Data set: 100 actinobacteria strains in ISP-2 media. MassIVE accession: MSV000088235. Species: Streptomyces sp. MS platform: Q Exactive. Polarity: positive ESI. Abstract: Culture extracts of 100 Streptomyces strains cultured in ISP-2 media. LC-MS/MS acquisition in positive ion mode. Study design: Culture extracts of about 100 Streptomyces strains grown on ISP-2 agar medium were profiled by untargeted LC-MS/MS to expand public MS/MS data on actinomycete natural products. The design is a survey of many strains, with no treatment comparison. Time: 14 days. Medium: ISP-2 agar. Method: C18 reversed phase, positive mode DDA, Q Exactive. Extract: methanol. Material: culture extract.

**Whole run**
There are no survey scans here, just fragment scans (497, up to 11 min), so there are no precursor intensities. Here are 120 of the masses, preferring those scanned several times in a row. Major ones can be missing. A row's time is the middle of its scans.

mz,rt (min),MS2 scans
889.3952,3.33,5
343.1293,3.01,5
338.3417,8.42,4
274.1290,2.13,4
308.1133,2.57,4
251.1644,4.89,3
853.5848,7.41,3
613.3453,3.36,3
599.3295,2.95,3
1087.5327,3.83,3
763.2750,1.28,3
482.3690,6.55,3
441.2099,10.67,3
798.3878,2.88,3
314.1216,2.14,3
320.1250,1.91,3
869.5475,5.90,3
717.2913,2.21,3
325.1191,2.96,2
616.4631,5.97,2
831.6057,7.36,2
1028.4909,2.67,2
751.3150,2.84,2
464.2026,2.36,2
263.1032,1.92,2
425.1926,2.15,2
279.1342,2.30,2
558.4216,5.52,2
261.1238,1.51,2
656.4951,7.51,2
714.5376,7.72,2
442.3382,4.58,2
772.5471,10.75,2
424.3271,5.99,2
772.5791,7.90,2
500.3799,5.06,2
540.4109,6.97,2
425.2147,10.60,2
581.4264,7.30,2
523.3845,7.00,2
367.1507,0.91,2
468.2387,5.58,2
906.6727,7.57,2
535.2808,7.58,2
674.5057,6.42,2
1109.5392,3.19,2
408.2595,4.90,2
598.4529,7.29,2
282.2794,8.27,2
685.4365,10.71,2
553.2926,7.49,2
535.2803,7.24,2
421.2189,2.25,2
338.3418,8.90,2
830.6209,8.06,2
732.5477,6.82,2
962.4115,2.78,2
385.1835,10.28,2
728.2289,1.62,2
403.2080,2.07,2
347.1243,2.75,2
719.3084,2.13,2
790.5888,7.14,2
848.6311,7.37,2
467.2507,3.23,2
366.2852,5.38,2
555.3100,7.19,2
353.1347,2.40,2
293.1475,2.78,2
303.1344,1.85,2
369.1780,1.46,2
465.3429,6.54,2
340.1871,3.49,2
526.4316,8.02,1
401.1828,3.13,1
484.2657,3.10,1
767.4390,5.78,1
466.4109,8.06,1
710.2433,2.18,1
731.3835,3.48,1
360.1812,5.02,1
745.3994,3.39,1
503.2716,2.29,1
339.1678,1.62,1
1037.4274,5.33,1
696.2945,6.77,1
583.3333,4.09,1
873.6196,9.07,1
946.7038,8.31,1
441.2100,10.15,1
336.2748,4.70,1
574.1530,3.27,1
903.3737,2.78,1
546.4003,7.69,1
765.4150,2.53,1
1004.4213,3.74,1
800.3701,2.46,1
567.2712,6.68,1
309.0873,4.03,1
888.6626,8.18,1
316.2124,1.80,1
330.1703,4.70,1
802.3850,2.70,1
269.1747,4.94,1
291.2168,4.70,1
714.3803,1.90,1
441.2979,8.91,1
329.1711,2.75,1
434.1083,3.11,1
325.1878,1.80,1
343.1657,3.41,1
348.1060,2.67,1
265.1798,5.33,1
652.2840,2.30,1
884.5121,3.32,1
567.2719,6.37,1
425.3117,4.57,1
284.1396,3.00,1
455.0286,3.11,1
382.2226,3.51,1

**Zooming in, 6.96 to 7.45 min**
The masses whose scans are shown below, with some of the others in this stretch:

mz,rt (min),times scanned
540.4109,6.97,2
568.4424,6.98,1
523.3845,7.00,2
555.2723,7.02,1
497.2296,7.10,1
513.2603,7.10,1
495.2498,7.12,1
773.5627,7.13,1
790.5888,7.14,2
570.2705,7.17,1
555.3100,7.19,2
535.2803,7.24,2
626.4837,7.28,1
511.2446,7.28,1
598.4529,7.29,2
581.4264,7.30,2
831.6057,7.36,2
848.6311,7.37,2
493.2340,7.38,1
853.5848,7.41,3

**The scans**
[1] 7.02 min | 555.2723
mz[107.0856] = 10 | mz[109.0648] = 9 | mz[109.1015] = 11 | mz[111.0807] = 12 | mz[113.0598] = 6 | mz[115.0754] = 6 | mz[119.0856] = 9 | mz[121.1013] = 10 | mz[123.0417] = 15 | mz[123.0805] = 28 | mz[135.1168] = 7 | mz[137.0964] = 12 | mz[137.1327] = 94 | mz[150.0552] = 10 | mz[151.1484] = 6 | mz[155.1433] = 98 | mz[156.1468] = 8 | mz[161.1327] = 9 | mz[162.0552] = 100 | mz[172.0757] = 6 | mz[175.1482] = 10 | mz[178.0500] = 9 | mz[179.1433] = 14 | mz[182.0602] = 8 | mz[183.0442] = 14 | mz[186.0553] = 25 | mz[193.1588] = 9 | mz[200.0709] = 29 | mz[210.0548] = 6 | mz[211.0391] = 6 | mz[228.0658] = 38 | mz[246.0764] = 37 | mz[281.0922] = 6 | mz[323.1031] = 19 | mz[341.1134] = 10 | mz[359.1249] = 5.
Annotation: Fragments with one fitting formula: 161.1327 C12H17+, 155.1433 C10H19O+, 151.1484 C11H19+, 137.1327 C10H17+, 137.0964 C9H13O+, 135.1168 C10H15+, 123.0805 C8H11O+, 121.1013 C9H13+, 119.0856 C9H11+, 115.0754 C6H11O2+, 113.0598 C6H9O2+, 111.0807 C7H11O+, 109.1015 C8H13+, 109.0648 C7H9O+, 107.0856 C8H11+.

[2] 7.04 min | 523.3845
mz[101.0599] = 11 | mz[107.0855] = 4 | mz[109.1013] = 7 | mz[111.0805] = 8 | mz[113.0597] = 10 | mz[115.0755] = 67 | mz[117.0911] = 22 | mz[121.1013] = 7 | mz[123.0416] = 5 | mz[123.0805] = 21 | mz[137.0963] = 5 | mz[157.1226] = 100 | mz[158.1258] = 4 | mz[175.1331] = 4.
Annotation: Ion formula C27H55O9+; adduct and structure open. This ion alone may not settle the call. Estimated probability 0.94.
Assigned peaks: 101.0599 C5H9O2+ | 107.0855 C8H11+ | 109.1013 C8H13+ | 111.0805 C7H11O+ | 113.0597 C6H9O2+ | 115.0755 C6H11O2+ | 117.0911 C6H13O2+ | 121.1013 C9H13+ | 123.0805 C8H11O+ | 137.0963 C9H13O+ | 157.1226 C9H17O2+ | 175.1331 C9H19O3+

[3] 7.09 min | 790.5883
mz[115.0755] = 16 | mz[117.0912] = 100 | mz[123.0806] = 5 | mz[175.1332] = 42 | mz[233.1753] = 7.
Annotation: Likely CC(O)COC(C)COC(C)COC(C)COC(C)COC(C)COC(C)COC(C)COC(C)COC(C)COC(C)COC(C)COC(C)CO (C39H80O14, [M+NH4]+). Estimated probability 0.74. Likely class: Organooxygen compounds.
Assigned peaks: 115.0755 C6H11O2+ | 117.0912 C6H13O2+ | 123.0806 C8H11O+ | 175.1332 C9H19O3+ | 233.1753 C12H25O4+
Chance of each structure for C39H80O14 [M+NH4]+: CC(O)COC(C)COC(C)COC(C)COC(C)COC(C)COC(C)COC(C)COC(C)COC(C)COC(C)COC(C)COC(C)CO, p=74% | none of these, p=26%

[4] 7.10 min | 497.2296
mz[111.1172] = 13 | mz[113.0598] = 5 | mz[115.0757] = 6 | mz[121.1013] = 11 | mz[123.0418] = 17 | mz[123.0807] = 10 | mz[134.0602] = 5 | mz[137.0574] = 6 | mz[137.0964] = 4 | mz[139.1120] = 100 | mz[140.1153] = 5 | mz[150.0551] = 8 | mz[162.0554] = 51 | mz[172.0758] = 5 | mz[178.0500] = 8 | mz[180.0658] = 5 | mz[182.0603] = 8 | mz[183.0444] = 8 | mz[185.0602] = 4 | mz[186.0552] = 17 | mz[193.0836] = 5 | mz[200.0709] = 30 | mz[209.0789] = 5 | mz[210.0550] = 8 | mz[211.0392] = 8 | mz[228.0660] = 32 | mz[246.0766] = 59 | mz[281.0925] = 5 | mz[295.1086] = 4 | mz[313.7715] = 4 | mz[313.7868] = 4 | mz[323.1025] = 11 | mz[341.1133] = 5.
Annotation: Likely CCCCC(C)C=CC(=O)NC1=CC(O)(C=CC=CC=CC(=O)NC2=C(O)CCC2=O)C2OC2C1=O (C27H32N2O7, [M+H]+). Estimated probability 0.70.
Assigned peaks: 111.1172 C8H15+ (*C=CC(C)CCCC) | 113.0598 C6H9O2+ | 115.0757 C6H11O2+ | 121.1013 C9H13+ | 123.0807 C8H11O+ | 134.0602 C8H8NO+ | 137.0964 C9H13O+ | 139.1120 C9H15O+ (*C(=O)C=CC(C)CCCC) | 150.0551 C8H8NO2+ | 162.0554 C9H8NO2+ | 172.0758 C11H10NO+ | 178.0500 C9H8NO3+ | 180.0658 C9H10NO3+ | 182.0603 C12H8NO+ | 183.0444 C12H7O2+ | 185.0602 C12H9O2+ | 186.0552 C11H8NO2+ | 200.0709 C12H10NO2+ | 210.0550 C13H8NO2+ | 211.0392 C13H7O3+ | 228.0660 C13H10NO3+ | 246.0766 C13H12NO4+ | 281.0925 C16H13N2O3+ | 295.1086 C17H15N2O3+ | 323.1025 C18H15N2O4+ | 341.1133 C18H17N2O5+
Chance of each structure for C27H32N2O7 [M+H]+: CCCCC(C)C=CC(=O)NC1=CC(O)(C=CC=CC=CC(=O)NC2=C(O)CCC2=O)C2OC2C1=O, p=70% | none of these, p=30%

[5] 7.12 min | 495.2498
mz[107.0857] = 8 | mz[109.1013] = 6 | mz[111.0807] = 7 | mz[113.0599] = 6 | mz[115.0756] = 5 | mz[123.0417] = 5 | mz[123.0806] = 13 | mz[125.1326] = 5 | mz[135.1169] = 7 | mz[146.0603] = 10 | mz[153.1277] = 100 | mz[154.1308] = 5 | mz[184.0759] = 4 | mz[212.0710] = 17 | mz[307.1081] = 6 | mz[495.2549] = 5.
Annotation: Tentative composition C28H35N2O6+. Estimated probability 0.54.
Assigned peaks: 107.0857 C8H11+ | 109.1013 C8H13+ | 111.0807 C7H11O+ | 113.0599 C6H9O2+ | 115.0756 C6H11O2+ | 123.0806 C8H11O+ | 125.1326 C9H17+ | 135.1169 C10H15+ | 146.0603 C9H8NO+ | 153.1277 C10H17O+ | 184.0759 C12H10NO+ | 212.0710 C13H10NO2+ | 307.1081 C18H15N2O3+ | 495.2549 C28H35N2O6+ precursor

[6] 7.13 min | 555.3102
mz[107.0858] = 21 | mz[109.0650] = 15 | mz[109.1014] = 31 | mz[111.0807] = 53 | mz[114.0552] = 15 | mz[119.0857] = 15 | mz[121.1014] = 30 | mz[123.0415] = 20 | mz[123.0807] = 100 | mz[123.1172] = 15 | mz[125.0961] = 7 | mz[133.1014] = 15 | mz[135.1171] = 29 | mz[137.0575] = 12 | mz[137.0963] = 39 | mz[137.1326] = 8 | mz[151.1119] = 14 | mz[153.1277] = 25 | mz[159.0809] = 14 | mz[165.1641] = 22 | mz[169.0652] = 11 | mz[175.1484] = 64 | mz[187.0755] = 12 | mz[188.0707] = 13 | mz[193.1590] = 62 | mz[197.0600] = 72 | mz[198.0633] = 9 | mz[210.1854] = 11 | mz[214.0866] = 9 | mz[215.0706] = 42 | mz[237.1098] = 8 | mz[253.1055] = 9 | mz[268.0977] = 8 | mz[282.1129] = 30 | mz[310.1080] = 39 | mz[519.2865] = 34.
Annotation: Fragments with one fitting formula: 165.1641 C12H21+, 153.1277 C10H17O+, 151.1119 C10H15O+, 137.1326 C10H17+, 137.0963 C9H13O+, 135.1171 C10H15+, 133.1014 C10H13+, 123.1172 C9H15+, 123.0807 C8H11O+, 121.1014 C9H13+, 119.0857 C9H11+, 114.0552 C5H8NO2+, 111.0807 C7H11O+, 109.1014 C8H13+, 109.0650 C7H9O+, 107.0858 C8H11+. Tentative formulas, best first: C28H47N2O7S+ 0.14.

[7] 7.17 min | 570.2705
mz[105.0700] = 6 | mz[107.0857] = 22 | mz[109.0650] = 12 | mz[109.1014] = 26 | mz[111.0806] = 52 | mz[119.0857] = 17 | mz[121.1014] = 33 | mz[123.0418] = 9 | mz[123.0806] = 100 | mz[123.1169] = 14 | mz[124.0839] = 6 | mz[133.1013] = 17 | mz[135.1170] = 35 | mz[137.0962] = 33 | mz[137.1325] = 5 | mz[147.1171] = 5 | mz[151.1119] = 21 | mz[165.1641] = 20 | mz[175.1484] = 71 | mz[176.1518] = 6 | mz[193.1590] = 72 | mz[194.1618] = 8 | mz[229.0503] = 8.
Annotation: Tentative formulas, best first: C31H40NO9+ 0.63. Assuming C31H40NO9+: assigned ions: 229.0503 C13H9O4+, 193.1590 C13H21O+, 175.1484 C13H19+, 165.1641 C12H21+, 151.1119 C10H15O+, 147.1171 C11H15+, 137.1325 C10H17+, 137.0962 C9H13O+, 135.1170 C10H15+, 133.1013 C10H13+, 123.1169 C9H15+, 123.0806 C8H11O+, 121.1014 C9H13+, 119.0857 C9H11+, 111.0806 C7H11O+, 109.1014 C8H13+, 109.0650 C7H9O+, 107.0857 C8H11+, 105.0700 C8H9+.

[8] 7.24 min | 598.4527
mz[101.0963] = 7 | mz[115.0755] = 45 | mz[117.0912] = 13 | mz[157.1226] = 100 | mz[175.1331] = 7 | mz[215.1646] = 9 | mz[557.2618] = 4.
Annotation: Ion C30H64NO10+, likely [M+NH4]+ of C30H60O10; structure open. Estimated probability 0.87. Likely class: Organooxygen compounds.
Assigned peaks: 101.0963 C6H13O+ | 115.0755 C6H11O2+ | 117.0912 C6H13O2+ | 157.1226 C9H17O2+ | 175.1331 C9H19O3+ | 215.1646 C12H23O3+
Chance of each structure for C30H60O10 [M+NH4]+: C=CCOCC(C)OCC(C)OCC(C)OCC(C)OCC(C)OCC(C)OCC(C)OCC(C)OCC(C)O (in silico), p=9% | C=CCOC(C)COC(C)COC(C)COC(C)COC(C)COC(C)COC(C)COC(C)COC(C)CO (in silico), p=6% | none of these, p=85%

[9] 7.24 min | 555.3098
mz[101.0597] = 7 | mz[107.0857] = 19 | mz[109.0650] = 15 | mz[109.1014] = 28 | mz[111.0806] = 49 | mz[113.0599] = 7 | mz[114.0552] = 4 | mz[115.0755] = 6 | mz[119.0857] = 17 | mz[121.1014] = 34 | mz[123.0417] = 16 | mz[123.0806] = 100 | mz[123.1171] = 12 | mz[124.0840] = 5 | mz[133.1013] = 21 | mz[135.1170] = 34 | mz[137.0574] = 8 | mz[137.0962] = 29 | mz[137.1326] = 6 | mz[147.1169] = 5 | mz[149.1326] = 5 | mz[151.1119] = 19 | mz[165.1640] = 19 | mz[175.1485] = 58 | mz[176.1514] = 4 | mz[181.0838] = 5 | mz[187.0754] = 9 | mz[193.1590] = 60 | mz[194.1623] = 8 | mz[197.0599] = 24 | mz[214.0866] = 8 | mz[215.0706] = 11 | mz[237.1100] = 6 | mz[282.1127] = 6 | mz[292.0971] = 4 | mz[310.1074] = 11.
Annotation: Tentative formulas, best first: C36H43O5+ 0.60; C28H47N2O7S+ 0.11. Assuming C36H43O5+: peaks explained: 215.0706 C13H11O3+, 197.0599 C13H9O2+, 193.1590 C13H21O+, 187.0754 C12H11O2+, 175.1485 C13H19+, 165.1640 C12H21+, 151.1119 C10H15O+, 149.1326 C11H17+, 147.1169 C11H15+, 137.1326 C10H17+, 137.0962 C9H13O+, 135.1170 C10H15+, 133.1013 C10H13+, 123.1171 C9H15+, 123.0806 C8H11O+, 121.1014 C9H13+, 119.0857 C9H11+, 115.0755 C6H11O2+, 113.0599 C6H9O2+, 111.0806 C7H11O+, 109.1014 C8H13+, 109.0650 C7H9O+, 107.0857 C8H11+, 101.0597 C5H9O2+.

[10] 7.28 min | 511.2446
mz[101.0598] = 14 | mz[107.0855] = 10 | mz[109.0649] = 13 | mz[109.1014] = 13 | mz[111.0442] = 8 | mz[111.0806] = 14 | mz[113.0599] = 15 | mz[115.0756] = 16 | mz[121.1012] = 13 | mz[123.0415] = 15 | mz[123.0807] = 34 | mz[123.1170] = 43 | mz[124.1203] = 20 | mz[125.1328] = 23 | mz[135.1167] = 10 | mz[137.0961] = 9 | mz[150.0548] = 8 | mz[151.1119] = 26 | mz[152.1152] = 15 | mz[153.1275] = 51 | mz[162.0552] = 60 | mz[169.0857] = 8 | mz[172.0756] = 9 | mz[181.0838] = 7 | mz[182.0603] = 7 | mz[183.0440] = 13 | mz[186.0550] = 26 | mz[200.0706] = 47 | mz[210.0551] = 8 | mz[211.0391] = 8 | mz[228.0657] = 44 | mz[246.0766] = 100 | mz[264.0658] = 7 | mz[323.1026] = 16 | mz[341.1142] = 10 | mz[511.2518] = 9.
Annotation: Tentative composition C28H35N2O7+. Estimated probability 0.57.
Assigned peaks: 101.0598 C5H9O2+ | 107.0855 C8H11+ | 109.0649 C7H9O+ | 109.1014 C8H13+ | 111.0442 C6H7O2+ | 111.0806 C7H11O+ | 113.0599 C6H9O2+ | 115.0756 C6H11O2+ | 121.1012 C9H13+ | 123.0807 C8H11O+ | 123.1170 C9H15+ | 125.1328 C9H17+ | 135.1167 C10H15+ | 137.0961 C9H13O+ | 150.0548 C8H8NO2+ | 151.1119 C10H15O+ | 153.1275 C10H17O+ | 162.0552 C9H8NO2+ | 169.0857 C9H13O3+ | 172.0756 C11H10NO+ | 182.0603 C12H8NO+ | 183.0440 C12H7O2+ | 186.0550 C11H8NO2+ | 200.0706 C12H10NO2+ | 210.0551 C13H8NO2+ | 211.0391 C13H7O3+ | 228.0657 C13H10NO3+ | 246.0766 C13H12NO4+ | 264.0658 C16H10NO3+ | 323.1026 C18H15N2O4+ | 341.1142 C18H17N2O5+
Chance of each structure for C28H34N2O7 [M+H]+: Manumycin B, CCCCC(C)C=C(C)C(=O)NC1=CC(O)(C=CC=CC=CC(=O)NC2=C(O)CCC2=O)C2OC2C1=O, p=19% | none of these, p=81%

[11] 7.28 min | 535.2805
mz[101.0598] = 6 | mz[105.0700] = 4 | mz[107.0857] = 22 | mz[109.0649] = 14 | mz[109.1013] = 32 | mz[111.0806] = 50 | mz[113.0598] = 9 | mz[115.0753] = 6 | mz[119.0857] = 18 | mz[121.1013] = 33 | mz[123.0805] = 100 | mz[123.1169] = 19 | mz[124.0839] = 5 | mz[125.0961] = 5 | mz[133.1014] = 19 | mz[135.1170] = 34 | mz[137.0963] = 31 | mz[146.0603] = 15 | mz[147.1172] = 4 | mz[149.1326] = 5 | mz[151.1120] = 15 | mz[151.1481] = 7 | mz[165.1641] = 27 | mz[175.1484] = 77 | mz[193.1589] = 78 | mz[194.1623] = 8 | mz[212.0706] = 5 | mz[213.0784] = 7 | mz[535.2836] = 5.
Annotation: Fragments with one fitting formula: 165.1641 C12H21+, 151.1481 C11H19+, 151.1120 C10H15O+, 137.0963 C9H13O+, 135.1170 C10H15+, 133.1014 C10H13+, 125.0961 C8H13O+, 123.1169 C9H15+, 123.0805 C8H11O+, 121.1013 C9H13+, 119.0857 C9H11+, 113.0598 C6H9O2+, 111.0806 C7H11O+, 109.1013 C8H13+, 109.0649 C7H9O+, 107.0857 C8H11+, 101.0598 C5H9O2+. Tentative formulas, best first: C31H39N2O6+ 0.20.

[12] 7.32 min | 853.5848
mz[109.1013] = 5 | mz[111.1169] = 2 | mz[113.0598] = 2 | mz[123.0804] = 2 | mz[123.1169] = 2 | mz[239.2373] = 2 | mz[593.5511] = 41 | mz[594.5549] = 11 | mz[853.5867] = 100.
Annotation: Likely CC(O)COC(C)COC(C)COC(C)COC(C)COC(C)COC(C)COC(C)COC(C)COC(C)COC(C)COC(C)COC(C)COC(C)CO (C42H86O15, [M+Na]+). This ion alone may not settle the call. Estimated probability 0.73.
Assigned peaks: 109.1013 C8H13+ | 111.1169 C8H15+ | 113.0598 C6H9O2+ | 123.0804 C8H11O+ | 123.1169 C9H15+ | 239.2373 C16H31O+ | 593.5511 C36H74NaO4+ | 853.5867 C42H86NaO15+ precursor

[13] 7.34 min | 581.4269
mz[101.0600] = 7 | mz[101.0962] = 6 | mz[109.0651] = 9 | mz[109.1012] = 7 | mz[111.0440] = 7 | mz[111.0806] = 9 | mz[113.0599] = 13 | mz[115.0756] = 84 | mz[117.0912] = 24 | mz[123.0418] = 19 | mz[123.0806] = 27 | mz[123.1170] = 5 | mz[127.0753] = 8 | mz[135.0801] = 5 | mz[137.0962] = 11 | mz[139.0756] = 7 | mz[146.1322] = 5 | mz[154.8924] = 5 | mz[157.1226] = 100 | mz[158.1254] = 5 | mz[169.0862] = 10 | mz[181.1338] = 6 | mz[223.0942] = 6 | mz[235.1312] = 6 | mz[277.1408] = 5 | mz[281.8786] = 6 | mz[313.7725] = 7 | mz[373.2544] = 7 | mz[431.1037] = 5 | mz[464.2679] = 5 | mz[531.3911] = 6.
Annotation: Appears at about the same time as scan 8, and together they fit one molecule, C30H60O10, as [M+NH4]+ there and [M+H]+ here. That would make the ion C30H61O10+.
Assigned peaks: 101.0600 C5H9O2+ | 101.0962 C6H13O+ | 109.0651 C7H9O+ | 109.1012 C8H13+ | 111.0440 C6H7O2+ | 111.0806 C7H11O+ | 113.0599 C6H9O2+ | 115.0756 C6H11O2+ | 117.0912 C6H13O2+ | 123.0806 C8H11O+ | 123.1170 C9H15+ | 127.0753 C7H11O2+ | 135.0801 C9H11O+ | 137.0962 C9H13O+ | 139.0756 C8H11O2+ | 157.1226 C9H17O2+ | 169.0862 C9H13O3+ | 531.3911 C29H55O8+
Chance of each structure for C30H60O10 [M+H]+: C=CCOCC(C)OCC(C)OCC(C)OCC(C)OCC(C)OCC(C)OCC(C)OCC(C)OCC(C)O (in silico), p=11% | C=CCOC(C)COC(C)COC(C)COC(C)COC(C)COC(C)COC(C)COC(C)COC(C)CO (in silico), p=3% | none of these, p=86%

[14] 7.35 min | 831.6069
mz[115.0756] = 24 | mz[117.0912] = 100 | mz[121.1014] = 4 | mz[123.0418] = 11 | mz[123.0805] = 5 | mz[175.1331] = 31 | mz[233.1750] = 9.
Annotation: Comes out with scan 12, and the two masses fit one molecule, C42H86O15, as [M+Na]+ there and [M+H]+ here. Tentatively CC(O)COC(C)COC(C)COC(C)COC(C)COC(C)COC(C)COC(C)COC(C)COC(C)COC(C)COC(C)COC(C)COC(C)CO (C42H86O15, [M+H]+). Estimated probability 0.56. Likely class: Organooxygen compounds.
Assigned peaks: 115.0756 C6H11O2+ | 117.0912 C6H13O2+ | 121.1014 C9H13+ | 123.0805 C8H11O+ | 175.1331 C9H19O3+ | 233.1750 C12H25O4+
Chance of each structure for C42H86O15 [M+H]+: CC(O)COC(C)COC(C)COC(C)COC(C)COC(C)COC(C)COC(C)COC(C)COC(C)COC(C)COC(C)COC(C)COC(C)CO, p=56% | none of these, p=44%

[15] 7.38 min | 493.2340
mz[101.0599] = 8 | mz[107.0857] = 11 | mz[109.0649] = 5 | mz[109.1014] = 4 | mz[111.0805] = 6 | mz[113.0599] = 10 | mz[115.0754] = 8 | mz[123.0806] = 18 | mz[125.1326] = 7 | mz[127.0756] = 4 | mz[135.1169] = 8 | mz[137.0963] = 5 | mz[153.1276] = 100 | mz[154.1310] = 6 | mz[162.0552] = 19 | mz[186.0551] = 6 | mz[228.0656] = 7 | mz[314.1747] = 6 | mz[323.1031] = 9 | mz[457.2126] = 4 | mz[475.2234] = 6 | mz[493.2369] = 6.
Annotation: Tentative formulas, best first: C28H33N2O6+ 0.54. The first would be C28H32N2O6 as [M+H]+. Assuming C28H33N2O6+: fragments: 475.2234 C28H31N2O5+, 457.2126 C28H29N2O4+, 323.1031 C18H15N2O4+, 314.1747 C19H24NO3+, 228.0656 C13H10NO3+, 186.0551 C11H8NO2+, 162.0552 C9H8NO2+, 153.1276 C10H17O+, 137.0963 C9H13O+, 135.1169 C10H15+, 127.0756 C7H11O2+, 125.1326 C9H17+, 123.0806 C8H11O+, 115.0754 C6H11O2+, 113.0599 C6H9O2+, 111.0805 C7H11O+, 109.1014 C8H13+, 109.0649 C7H9O+, 107.0857 C8H11+, 101.0599 C5H9O2+.

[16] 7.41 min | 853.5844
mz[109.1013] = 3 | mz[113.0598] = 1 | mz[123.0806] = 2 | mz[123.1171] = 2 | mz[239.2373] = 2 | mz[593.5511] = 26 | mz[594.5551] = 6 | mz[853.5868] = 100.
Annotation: Likely CC(O)COC(C)COC(C)COC(C)COC(C)COC(C)COC(C)COC(C)COC(C)COC(C)COC(C)COC(C)COC(C)COC(C)CO (C42H86O15, [M+Na]+). Estimated probability 0.73. Likely class: Organooxygen compounds. This ion alone may not settle the call.
Assigned peaks: 109.1013 C8H13+ | 113.0598 C6H9O2+ | 123.0806 C8H11O+ | 123.1171 C9H15+ | 239.2373 C16H31O+ | 593.5511 C36H74NaO4+ | 853.5868 C42H86NaO15+ precursor

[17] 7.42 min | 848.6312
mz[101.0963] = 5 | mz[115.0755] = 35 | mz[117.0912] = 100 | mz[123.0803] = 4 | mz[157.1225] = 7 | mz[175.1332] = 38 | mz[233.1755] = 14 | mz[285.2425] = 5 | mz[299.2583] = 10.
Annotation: Comes out with scan 12, and the two masses fit one molecule, C42H86O15, as [M+Na]+ there and [M+NH4]+ here. Likely CC(O)COC(C)COC(C)COC(C)COC(C)COC(C)COC(C)COC(C)COC(C)COC(C)COC(C)COC(C)COC(C)COC(C)CO (C42H86O15, [M+NH4]+). Estimated probability 0.76. Likely class: Organooxygen compounds.
Assigned peaks: 101.0963 C6H13O+ | 115.0755 C6H11O2+ | 117.0912 C6H13O2+ | 123.0803 C8H11O+ | 157.1225 C9H17O2+ | 175.1332 C9H19O3+ | 233.1755 C12H25O4+ | 285.2425 C17H33O3+ | 299.2583 C18H35O3+
Chance of each structure for C42H86O15 [M+NH4]+: CC(O)COC(C)COC(C)COC(C)COC(C)COC(C)COC(C)COC(C)COC(C)COC(C)COC(C)COC(C)COC(C)COC(C)CO, p=76% | none of these, p=24%

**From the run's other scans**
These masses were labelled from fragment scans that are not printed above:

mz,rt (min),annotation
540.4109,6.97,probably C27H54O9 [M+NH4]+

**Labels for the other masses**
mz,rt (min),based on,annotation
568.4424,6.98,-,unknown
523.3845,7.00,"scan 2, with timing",probably [M+H]+ of the molecule that gives 540.4109 (C27H54O9)
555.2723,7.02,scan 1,unknown
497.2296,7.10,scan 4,"likely CCCCC(C)C=CC(=O)NC1=CC(O)(C=CC=CC=CC(=O)NC2=C(O)CCC2=O)C2OC2C1=O, C27H32N2O7 [M+H]+"
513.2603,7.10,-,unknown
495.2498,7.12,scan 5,tentatively C28H35N2O6+
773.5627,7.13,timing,"probably [M+H]+ of the molecule that gives 790.5888 (C39H80O14), usually a lab contaminant"
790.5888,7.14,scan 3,"likely CC(O)COC(C)COC(C)COC(C)COC(C)COC(C)COC(C)COC(C)COC(C)COC(C)COC(C)COC(C)COC(C)CO, C39H80O14 [M+NH4]+, usually a lab contaminant"
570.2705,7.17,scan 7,unknown
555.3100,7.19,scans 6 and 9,unknown
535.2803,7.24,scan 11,unknown
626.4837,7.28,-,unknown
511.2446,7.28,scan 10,tentatively C28H35N2O7+
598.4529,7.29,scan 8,probably C30H60O10 [M+NH4]+
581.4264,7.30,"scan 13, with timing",probably [M+H]+ of the molecule that gives 598.4529 (C30H60O10)
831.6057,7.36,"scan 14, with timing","probably [M+H]+ of the molecule that gives 848.6311 (C42H86O15), usually a lab contaminant"
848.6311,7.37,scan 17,"likely CC(O)COC(C)COC(C)COC(C)COC(C)COC(C)COC(C)COC(C)COC(C)COC(C)COC(C)COC(C)COC(C)COC(C)CO, C42H86O15 [M+NH4]+, usually a lab contaminant"
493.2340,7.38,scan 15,unknown
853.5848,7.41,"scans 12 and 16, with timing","probably [M+Na]+ of the molecule that gives 848.6311 (C42H86O15), usually a lab contaminant"

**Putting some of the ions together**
- At 6.97 min, 2 masses probably come from one molecule, C27H54O9: 540.4109 [M+NH4]+ and 523.3845 [M+H]+.
- At 7.14 min, 2 masses probably come from one molecule, likely CC(O)COC(C)COC(C)COC(C)COC(C)COC(C)COC(C)COC(C)COC(C)COC(C)COC(C)COC(C)COC(C)CO (C39H80O14), usually a lab contaminant: 790.5888 [M+NH4]+ and 773.5627 [M+H]+.
- At 7.29 min, 2 masses probably come from one molecule, C30H60O10: 598.4529 [M+NH4]+ and 581.4264 [M+H]+.
- At 7.37 min, 3 masses probably come from one molecule, likely CC(O)COC(C)COC(C)COC(C)COC(C)COC(C)COC(C)COC(C)COC(C)COC(C)COC(C)COC(C)COC(C)COC(C)CO (C42H86O15), usually a lab contaminant: 848.6311 [M+NH4]+, 831.6057 [M+H]+ and 853.5848 [M+Na]+.